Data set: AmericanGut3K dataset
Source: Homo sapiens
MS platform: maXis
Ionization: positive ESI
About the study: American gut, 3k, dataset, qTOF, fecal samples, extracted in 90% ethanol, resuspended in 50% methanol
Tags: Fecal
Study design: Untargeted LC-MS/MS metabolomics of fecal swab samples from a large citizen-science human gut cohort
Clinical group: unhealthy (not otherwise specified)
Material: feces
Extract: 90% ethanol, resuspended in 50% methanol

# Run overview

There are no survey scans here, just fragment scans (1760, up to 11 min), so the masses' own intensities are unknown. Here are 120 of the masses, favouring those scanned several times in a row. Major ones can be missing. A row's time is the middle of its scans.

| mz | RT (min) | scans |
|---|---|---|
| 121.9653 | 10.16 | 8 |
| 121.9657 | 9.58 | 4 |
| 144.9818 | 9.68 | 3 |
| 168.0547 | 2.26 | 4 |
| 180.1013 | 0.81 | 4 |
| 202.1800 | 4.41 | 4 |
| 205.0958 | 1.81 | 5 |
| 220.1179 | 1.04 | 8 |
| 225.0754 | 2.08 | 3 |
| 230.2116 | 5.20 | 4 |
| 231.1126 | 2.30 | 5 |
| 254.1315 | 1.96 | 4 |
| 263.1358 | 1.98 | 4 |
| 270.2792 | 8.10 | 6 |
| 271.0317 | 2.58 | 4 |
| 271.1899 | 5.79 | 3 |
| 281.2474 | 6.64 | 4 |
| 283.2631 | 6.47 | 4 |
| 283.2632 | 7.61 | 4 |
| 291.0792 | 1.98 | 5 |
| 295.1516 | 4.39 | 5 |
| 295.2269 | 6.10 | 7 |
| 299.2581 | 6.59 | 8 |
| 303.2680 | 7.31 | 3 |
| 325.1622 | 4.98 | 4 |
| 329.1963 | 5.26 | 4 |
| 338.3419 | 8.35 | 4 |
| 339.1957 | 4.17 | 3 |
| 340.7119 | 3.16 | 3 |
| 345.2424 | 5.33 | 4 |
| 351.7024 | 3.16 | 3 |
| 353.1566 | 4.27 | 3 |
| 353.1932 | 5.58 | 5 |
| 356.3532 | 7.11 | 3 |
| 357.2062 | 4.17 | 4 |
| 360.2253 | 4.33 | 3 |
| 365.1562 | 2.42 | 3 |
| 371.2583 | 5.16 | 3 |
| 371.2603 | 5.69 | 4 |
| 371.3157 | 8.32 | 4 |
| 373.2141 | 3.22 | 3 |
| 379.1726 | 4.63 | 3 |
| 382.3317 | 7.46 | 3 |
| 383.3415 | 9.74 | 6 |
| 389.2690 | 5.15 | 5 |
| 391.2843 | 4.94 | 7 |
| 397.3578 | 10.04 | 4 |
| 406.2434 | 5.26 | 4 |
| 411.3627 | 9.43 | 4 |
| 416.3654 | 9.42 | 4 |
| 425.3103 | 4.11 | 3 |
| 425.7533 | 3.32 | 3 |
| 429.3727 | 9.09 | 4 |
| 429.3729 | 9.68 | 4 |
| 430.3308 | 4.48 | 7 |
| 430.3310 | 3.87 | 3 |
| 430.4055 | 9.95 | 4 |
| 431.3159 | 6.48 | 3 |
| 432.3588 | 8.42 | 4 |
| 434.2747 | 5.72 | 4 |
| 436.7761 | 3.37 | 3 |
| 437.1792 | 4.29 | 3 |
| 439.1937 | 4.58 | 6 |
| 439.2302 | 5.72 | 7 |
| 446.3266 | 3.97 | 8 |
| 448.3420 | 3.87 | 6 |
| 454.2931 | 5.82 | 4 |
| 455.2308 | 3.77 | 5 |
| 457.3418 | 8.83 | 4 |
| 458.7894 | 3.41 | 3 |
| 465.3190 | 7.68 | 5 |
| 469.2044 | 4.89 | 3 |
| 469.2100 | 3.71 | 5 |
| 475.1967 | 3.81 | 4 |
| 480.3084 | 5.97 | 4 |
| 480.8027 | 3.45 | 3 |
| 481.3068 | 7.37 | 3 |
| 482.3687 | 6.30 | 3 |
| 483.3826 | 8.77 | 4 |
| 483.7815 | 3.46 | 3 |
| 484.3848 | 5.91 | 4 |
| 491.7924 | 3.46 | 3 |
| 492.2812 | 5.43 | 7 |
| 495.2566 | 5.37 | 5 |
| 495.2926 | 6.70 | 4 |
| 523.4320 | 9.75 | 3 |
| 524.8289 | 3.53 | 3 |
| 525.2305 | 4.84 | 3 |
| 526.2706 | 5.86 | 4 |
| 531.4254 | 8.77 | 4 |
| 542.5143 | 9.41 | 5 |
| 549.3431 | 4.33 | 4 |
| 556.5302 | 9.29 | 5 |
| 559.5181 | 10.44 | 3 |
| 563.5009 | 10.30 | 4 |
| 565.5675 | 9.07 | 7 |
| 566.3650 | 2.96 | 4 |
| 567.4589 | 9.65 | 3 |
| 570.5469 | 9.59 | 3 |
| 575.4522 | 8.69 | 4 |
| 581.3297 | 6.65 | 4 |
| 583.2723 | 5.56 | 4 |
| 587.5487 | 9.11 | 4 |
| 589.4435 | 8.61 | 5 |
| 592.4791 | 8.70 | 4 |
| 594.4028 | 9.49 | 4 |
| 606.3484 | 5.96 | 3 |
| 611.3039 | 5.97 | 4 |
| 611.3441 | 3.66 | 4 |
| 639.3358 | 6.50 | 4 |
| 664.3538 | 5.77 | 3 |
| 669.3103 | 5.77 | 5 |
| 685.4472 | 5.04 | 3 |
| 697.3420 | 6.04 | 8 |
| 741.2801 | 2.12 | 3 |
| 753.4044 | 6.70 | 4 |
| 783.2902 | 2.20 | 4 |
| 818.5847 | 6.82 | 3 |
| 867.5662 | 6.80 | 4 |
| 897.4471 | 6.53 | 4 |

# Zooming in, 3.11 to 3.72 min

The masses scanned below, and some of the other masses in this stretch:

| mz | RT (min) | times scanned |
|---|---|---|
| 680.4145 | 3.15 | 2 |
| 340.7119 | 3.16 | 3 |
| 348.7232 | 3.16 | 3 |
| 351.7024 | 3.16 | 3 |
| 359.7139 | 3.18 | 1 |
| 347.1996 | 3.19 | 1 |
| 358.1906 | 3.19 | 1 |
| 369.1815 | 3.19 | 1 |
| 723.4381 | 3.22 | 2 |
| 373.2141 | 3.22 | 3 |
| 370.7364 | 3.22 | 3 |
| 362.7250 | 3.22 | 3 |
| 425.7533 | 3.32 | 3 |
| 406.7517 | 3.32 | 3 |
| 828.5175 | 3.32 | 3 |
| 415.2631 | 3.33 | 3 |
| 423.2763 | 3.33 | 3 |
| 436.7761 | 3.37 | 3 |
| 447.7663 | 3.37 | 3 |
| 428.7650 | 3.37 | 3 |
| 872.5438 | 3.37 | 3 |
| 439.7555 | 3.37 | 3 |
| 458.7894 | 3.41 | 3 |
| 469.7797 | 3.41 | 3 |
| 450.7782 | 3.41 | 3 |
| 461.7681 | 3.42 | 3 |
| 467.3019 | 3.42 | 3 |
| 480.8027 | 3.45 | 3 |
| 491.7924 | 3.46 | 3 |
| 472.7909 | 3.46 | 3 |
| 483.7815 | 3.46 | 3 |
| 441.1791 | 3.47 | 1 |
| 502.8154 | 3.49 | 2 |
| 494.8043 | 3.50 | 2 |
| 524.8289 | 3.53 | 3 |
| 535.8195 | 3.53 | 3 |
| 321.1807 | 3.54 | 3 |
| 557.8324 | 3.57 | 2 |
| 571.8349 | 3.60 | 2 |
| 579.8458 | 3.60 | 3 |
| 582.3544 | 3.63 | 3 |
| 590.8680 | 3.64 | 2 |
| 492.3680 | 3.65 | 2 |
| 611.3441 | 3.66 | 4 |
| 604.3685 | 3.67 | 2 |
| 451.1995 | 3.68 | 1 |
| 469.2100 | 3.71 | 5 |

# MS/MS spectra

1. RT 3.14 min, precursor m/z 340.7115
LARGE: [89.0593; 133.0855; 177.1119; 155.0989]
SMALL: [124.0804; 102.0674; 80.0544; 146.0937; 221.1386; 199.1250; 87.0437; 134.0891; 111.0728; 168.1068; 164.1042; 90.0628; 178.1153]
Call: By mass alone: 133.0855 C6H13O3+, 89.0593 C4H9O2+, 87.0437 C4H7O2+. Often a marker: 133.0855 (polyethylene glycol unit), 89.0593 (polyethylene glycol unit); isomers are possible.

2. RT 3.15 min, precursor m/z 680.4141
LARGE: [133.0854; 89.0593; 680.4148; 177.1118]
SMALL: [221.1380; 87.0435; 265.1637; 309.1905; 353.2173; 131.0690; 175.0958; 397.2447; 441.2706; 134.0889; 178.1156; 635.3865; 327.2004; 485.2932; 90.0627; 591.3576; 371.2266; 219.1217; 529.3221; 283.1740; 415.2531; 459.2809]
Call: By mass alone: 89.0593 C4H9O2+, 87.0435 C4H7O2+. Often a marker: 89.0593 (polyethylene glycol unit); isomers are possible.

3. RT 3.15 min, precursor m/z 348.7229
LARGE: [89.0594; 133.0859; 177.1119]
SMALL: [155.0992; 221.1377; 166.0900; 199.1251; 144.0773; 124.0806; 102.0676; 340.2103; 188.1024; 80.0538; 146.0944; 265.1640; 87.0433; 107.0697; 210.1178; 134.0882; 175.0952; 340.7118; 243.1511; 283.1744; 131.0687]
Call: By mass alone: 133.0859 C6H13O3+, 89.0594 C4H9O2+. Often a marker: 133.0859 (polyethylene glycol unit), 89.0594 (polyethylene glycol unit); isomers are possible.

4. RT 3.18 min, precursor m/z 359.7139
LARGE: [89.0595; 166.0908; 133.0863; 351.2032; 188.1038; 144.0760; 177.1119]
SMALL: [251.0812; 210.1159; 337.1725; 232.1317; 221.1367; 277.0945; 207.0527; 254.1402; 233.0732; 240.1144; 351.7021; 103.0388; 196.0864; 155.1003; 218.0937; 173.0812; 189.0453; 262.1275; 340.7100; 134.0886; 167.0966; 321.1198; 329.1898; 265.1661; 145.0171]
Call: By mass alone: 144.0760 C5H10N3O2+, 133.0863 C6H13O3+, 103.0388 C4H7O3+, 89.0595 C4H9O2+. Often a marker: 133.0863 (polyethylene glycol unit), 89.0595 (polyethylene glycol unit); isomers are possible.

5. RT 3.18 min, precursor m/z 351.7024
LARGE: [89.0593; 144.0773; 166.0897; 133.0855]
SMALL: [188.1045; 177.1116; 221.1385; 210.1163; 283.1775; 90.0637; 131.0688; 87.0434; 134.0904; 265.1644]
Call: By mass alone: 133.0855 C6H13O3+, 89.0593 C4H9O2+, 87.0434 C4H7O2+. Often a marker: 133.0855 (polyethylene glycol unit), 89.0593 (polyethylene glycol unit); isomers are possible.

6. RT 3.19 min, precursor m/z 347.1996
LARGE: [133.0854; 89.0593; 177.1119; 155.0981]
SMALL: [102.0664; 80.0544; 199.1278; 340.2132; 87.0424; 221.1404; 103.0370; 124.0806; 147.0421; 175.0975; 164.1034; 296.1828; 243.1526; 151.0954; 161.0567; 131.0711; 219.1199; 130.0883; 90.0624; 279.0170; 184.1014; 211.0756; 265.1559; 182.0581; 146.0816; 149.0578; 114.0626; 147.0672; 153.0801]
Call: Likely magnesium adduct ion: MgC18H31N2OS+. Confidence 0.64.

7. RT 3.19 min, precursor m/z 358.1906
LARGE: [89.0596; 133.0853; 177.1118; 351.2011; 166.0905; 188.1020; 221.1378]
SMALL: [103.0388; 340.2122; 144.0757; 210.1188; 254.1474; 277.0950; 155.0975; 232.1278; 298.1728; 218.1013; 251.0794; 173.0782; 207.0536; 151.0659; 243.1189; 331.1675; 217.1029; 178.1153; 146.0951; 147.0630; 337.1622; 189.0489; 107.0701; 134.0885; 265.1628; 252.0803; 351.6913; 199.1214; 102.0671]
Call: By mass alone: 107.0701 C4H11O3+, 103.0388 C4H7O3+, 89.0596 C4H9O2+. Often a marker: 89.0596 (polyethylene glycol unit); isomers are possible.

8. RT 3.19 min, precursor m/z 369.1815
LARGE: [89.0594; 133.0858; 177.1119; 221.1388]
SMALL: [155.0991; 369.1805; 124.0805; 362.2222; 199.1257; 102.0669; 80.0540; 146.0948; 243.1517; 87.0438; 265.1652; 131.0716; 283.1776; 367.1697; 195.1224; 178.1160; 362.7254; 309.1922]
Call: Ion C21H25N2O4+, likely [M+H]+ of C21H24N2O4; structure open. This scan alone may not settle the call. Confidence 0.73.
Fragment ions: 87.0438 C4H7O2+; 369.1805 C21H25N2O4+ precursor

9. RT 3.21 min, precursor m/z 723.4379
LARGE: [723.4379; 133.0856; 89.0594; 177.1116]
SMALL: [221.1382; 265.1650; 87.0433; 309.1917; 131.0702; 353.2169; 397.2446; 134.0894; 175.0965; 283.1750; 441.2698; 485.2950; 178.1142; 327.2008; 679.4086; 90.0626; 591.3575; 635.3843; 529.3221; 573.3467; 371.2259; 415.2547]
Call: Tentatively HO-PEG16-OH, OCCOCCOCCOCCOCCOCCOCCOCCOCCOCCOCCOCCOCCOCCOCCOCCO (C32H66O17, [M+H]+). Confidence 0.70. Likely class: Organooxygen compounds.
Chance of each structure for C32H66O17 [M+H]+: HO-PEG16-OH, OCCOCCOCCOCCOCCOCCOCCOCCOCCOCCOCCOCCOCCOCCOCCOCCO 70%; other 30%
Fragment ions: 87.0433 C4H7O2+; 89.0594 C4H9O2+; 131.0702 C6H11O3+; 133.0856 C6H13O3+; 175.0965 C8H15O4+; 177.1116 C8H17O4+; 221.1382 C10H21O5+; 265.1650 C12H25O6+; 283.1750 C12H27O7+; 327.2008 C14H31O8+; 353.2169 C16H33O8+; 441.2698 C20H41O10+; 485.2950 C22H45O11+; 591.3575 C26H55O14+ loss of C6H12O3; 679.4086 C30H63O16+ loss of C2H4O; 723.4379 C32H67O17+ precursor

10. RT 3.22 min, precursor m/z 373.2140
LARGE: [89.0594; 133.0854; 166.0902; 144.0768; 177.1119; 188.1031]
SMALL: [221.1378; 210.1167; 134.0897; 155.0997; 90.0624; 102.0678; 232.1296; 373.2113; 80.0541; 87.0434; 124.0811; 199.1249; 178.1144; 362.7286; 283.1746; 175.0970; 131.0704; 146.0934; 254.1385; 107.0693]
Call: Likely magnesium adduct ion: MgC11H33N4O8+. Confidence 0.58.

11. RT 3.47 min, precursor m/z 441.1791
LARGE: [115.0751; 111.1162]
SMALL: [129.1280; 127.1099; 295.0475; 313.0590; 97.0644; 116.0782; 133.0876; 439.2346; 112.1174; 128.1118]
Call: By mass alone: 115.0751 C6H11O2+, 111.1162 C8H15+, 97.0644 C6H9O+.

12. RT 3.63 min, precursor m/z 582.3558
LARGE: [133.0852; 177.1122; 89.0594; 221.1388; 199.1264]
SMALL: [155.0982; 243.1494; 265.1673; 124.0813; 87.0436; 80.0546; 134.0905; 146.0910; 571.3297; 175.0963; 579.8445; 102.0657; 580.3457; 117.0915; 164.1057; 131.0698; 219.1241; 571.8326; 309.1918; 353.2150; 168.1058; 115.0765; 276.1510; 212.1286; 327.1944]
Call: By mass alone: 117.0915 C6H13O2+, 102.0657 C3H8N3O+, 89.0594 C4H9O2+, 87.0436 C4H7O2+. Often a marker: 89.0594 (polyethylene glycol unit); isomers are possible.

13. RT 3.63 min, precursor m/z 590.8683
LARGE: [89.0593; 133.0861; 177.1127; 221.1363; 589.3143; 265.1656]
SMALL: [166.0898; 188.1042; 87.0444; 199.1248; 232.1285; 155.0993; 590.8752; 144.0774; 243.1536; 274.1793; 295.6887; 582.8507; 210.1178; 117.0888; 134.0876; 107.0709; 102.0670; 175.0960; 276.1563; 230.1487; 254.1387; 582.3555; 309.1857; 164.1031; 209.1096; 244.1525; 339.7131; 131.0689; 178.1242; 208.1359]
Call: By mass alone: 133.0861 C6H13O3+, 89.0593 C4H9O2+, 87.0444 C4H7O2+. Often a marker: 133.0861 (polyethylene glycol unit), 89.0593 (polyethylene glycol unit); isomers are possible.

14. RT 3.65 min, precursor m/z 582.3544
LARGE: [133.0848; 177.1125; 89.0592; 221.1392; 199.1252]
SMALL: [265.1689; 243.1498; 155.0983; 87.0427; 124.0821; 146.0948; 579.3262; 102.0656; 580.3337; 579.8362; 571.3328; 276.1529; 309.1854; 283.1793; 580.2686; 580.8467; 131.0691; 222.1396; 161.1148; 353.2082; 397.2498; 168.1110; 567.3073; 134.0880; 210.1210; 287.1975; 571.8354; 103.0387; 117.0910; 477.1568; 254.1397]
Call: By mass alone: 102.0656 C3H8N3O+, 89.0592 C4H9O2+. Often a marker: 89.0592 (polyethylene glycol unit); isomers are possible.

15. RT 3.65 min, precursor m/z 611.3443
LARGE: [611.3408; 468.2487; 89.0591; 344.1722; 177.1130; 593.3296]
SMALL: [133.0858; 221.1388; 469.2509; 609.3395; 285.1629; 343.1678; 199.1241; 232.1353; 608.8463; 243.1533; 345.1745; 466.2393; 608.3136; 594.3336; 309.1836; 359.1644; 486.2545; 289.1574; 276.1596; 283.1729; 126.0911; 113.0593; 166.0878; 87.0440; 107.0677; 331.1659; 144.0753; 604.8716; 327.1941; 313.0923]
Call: Ion C33H47N4O7+, likely [M+H]+ of C33H46N4O7; structure open. Confidence 0.90. Likely class: Tetrapyrroles and derivatives.
Fragment ions: 87.0440 C4H7O2+; 113.0593 C6H9O2+; 126.0911 C7H12NO+; 276.1596 C16H22NO3+; 285.1629 C22H21+; 289.1574 C21H21O+; 309.1836 C21H25O2+; 313.0923 C15H13N4O4+; 327.1941 C21H27O3+; 331.1659 C18H23N2O4+; 343.1678 C24H23O2+; 344.1722 C19H24N2O4+•; 359.1644 C24H23O3+; 466.2393 C22H34N4O7+•; 468.2487 C26H34N3O5+ loss of C7H13NO2; 593.3296 C33H45N4O6+ loss of H2O; 611.3408 C33H47N4O7+ precursor

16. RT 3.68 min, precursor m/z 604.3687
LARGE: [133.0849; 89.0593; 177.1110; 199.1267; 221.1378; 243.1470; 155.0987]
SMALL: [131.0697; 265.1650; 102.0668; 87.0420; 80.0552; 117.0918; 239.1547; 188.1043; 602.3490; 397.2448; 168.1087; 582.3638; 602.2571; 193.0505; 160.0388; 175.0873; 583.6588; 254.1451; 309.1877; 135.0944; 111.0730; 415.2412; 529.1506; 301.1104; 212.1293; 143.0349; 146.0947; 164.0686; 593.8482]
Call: Best ion formula, uncertain: C30H54NO11+. This scan alone may not settle the call. Confidence 0.89.
Fragment ions: 89.0593 C4H9O2+; 131.0697 C6H11O3+; 133.0849 C6H13O3+; 160.0388 C9H6NO2+; 177.1110 C8H17O4+; 221.1378 C10H21O5+; 265.1650 C12H25O6+; 397.2448 C21H35NO6+•

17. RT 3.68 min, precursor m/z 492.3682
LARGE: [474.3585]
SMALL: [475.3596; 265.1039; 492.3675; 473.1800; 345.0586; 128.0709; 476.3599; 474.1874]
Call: Ion C29H50NO5+, likely [M+H]+ of C29H49NO5; structure open. This scan alone may not settle the call. Confidence 0.75.
Fragment ions: 128.0709 C6H10NO2+; 474.3585 C29H48NO4+ loss of H2O; 492.3675 C29H50NO5+ precursor

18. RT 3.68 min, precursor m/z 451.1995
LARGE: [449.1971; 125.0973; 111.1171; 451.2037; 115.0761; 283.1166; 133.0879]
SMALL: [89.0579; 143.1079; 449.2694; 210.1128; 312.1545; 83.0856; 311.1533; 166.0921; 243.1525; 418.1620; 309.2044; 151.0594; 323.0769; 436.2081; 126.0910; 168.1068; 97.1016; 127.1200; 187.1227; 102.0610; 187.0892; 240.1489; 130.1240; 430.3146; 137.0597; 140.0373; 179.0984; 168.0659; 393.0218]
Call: By mass alone: 168.0659 C8H10NO3+, 137.0597 C8H9O2+, 126.0910 C7H12NO+, 111.1171 C8H15+, 97.1016 C7H13+, 83.0856 C6H11+.

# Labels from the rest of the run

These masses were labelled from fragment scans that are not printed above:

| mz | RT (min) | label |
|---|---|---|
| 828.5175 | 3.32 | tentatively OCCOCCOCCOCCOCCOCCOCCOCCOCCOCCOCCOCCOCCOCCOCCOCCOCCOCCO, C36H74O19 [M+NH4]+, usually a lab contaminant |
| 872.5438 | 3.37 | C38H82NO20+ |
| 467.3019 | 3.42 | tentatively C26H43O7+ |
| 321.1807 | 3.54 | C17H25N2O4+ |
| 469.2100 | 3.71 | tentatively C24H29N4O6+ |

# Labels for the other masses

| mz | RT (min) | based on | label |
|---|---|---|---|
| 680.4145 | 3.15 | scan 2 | unknown |
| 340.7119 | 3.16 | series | likely an ethoxylated polymer, one of a series with steps of C2H4O |
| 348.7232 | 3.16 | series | likely an ethoxylated polymer, one of a series with steps of C2H4O |
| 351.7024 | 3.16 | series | likely an ethoxylated polymer, one of a series with steps of C2H4O |
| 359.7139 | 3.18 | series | likely an ethoxylated polymer, one of a series with steps of C2H4O |
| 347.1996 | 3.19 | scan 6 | probably a magnesium adduct ion |
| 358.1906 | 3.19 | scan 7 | unknown |
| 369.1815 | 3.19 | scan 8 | probably C21H24N2O4 [M+H]+ |
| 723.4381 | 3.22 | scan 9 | tentatively HO-PEG16-OH, C32H66O17 [M+H]+, usually a lab contaminant |
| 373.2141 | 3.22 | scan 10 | probably a magnesium adduct ion |
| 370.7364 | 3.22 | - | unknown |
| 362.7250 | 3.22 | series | likely an ethoxylated polymer, one of a series with steps of C2H4O |
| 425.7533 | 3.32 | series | likely an ethoxylated polymer, one of a series with steps of C2H4O |
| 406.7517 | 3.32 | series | likely an ethoxylated polymer, one of a series with steps of C2H4O |
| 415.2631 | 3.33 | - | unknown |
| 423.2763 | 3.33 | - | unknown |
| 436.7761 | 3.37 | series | likely an ethoxylated polymer, one of a series with steps of C2H4O |
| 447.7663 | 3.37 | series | likely an ethoxylated polymer, one of a series with steps of C2H4O |
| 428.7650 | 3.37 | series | likely an ethoxylated polymer, one of a series with steps of C2H4O |
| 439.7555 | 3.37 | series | likely an ethoxylated polymer, one of a series with steps of C2H4O |
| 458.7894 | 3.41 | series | likely an ethoxylated polymer, one of a series with steps of C2H4O |
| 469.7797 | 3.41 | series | likely an ethoxylated polymer, one of a series with steps of C2H4O |
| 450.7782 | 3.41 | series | likely an ethoxylated polymer, one of a series with steps of C2H4O |
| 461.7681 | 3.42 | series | likely an ethoxylated polymer, one of a series with steps of C2H4O |
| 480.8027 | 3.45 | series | likely an ethoxylated polymer, one of a series with steps of C2H4O |
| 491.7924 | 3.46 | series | likely an ethoxylated polymer, one of a series with steps of C2H4O |
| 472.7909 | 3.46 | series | likely an ethoxylated polymer, one of a series with steps of C2H4O |
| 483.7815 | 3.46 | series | likely an ethoxylated polymer, one of a series with steps of C2H4O |
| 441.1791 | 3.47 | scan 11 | unknown |
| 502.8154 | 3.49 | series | likely an ethoxylated polymer, one of a series with steps of C2H4O |
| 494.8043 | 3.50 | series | likely an ethoxylated polymer, one of a series with steps of C2H4O |
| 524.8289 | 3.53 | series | likely an ethoxylated polymer, one of a series with steps of C2H4O |
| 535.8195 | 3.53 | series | likely an ethoxylated polymer, one of a series with steps of C2H4O |
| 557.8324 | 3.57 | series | likely an ethoxylated polymer, one of a series with steps of C2H4O |
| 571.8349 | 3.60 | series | likely an ethoxylated polymer, one of a series with steps of C2H4O |
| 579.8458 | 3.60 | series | likely an ethoxylated polymer, one of a series with steps of C2H4O |
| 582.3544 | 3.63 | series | likely an ethoxylated polymer, one of a series with steps of C2H4O |
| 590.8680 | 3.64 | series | likely an ethoxylated polymer, one of a series with steps of C2H4O |
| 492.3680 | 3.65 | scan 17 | probably C29H49NO5 [M+H]+ |
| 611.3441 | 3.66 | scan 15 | probably C33H46N4O7 [M+H]+ |
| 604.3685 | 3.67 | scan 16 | tentatively C30H54NO11+, in a PEG-type series, so probably a contaminant |
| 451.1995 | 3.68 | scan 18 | unknown |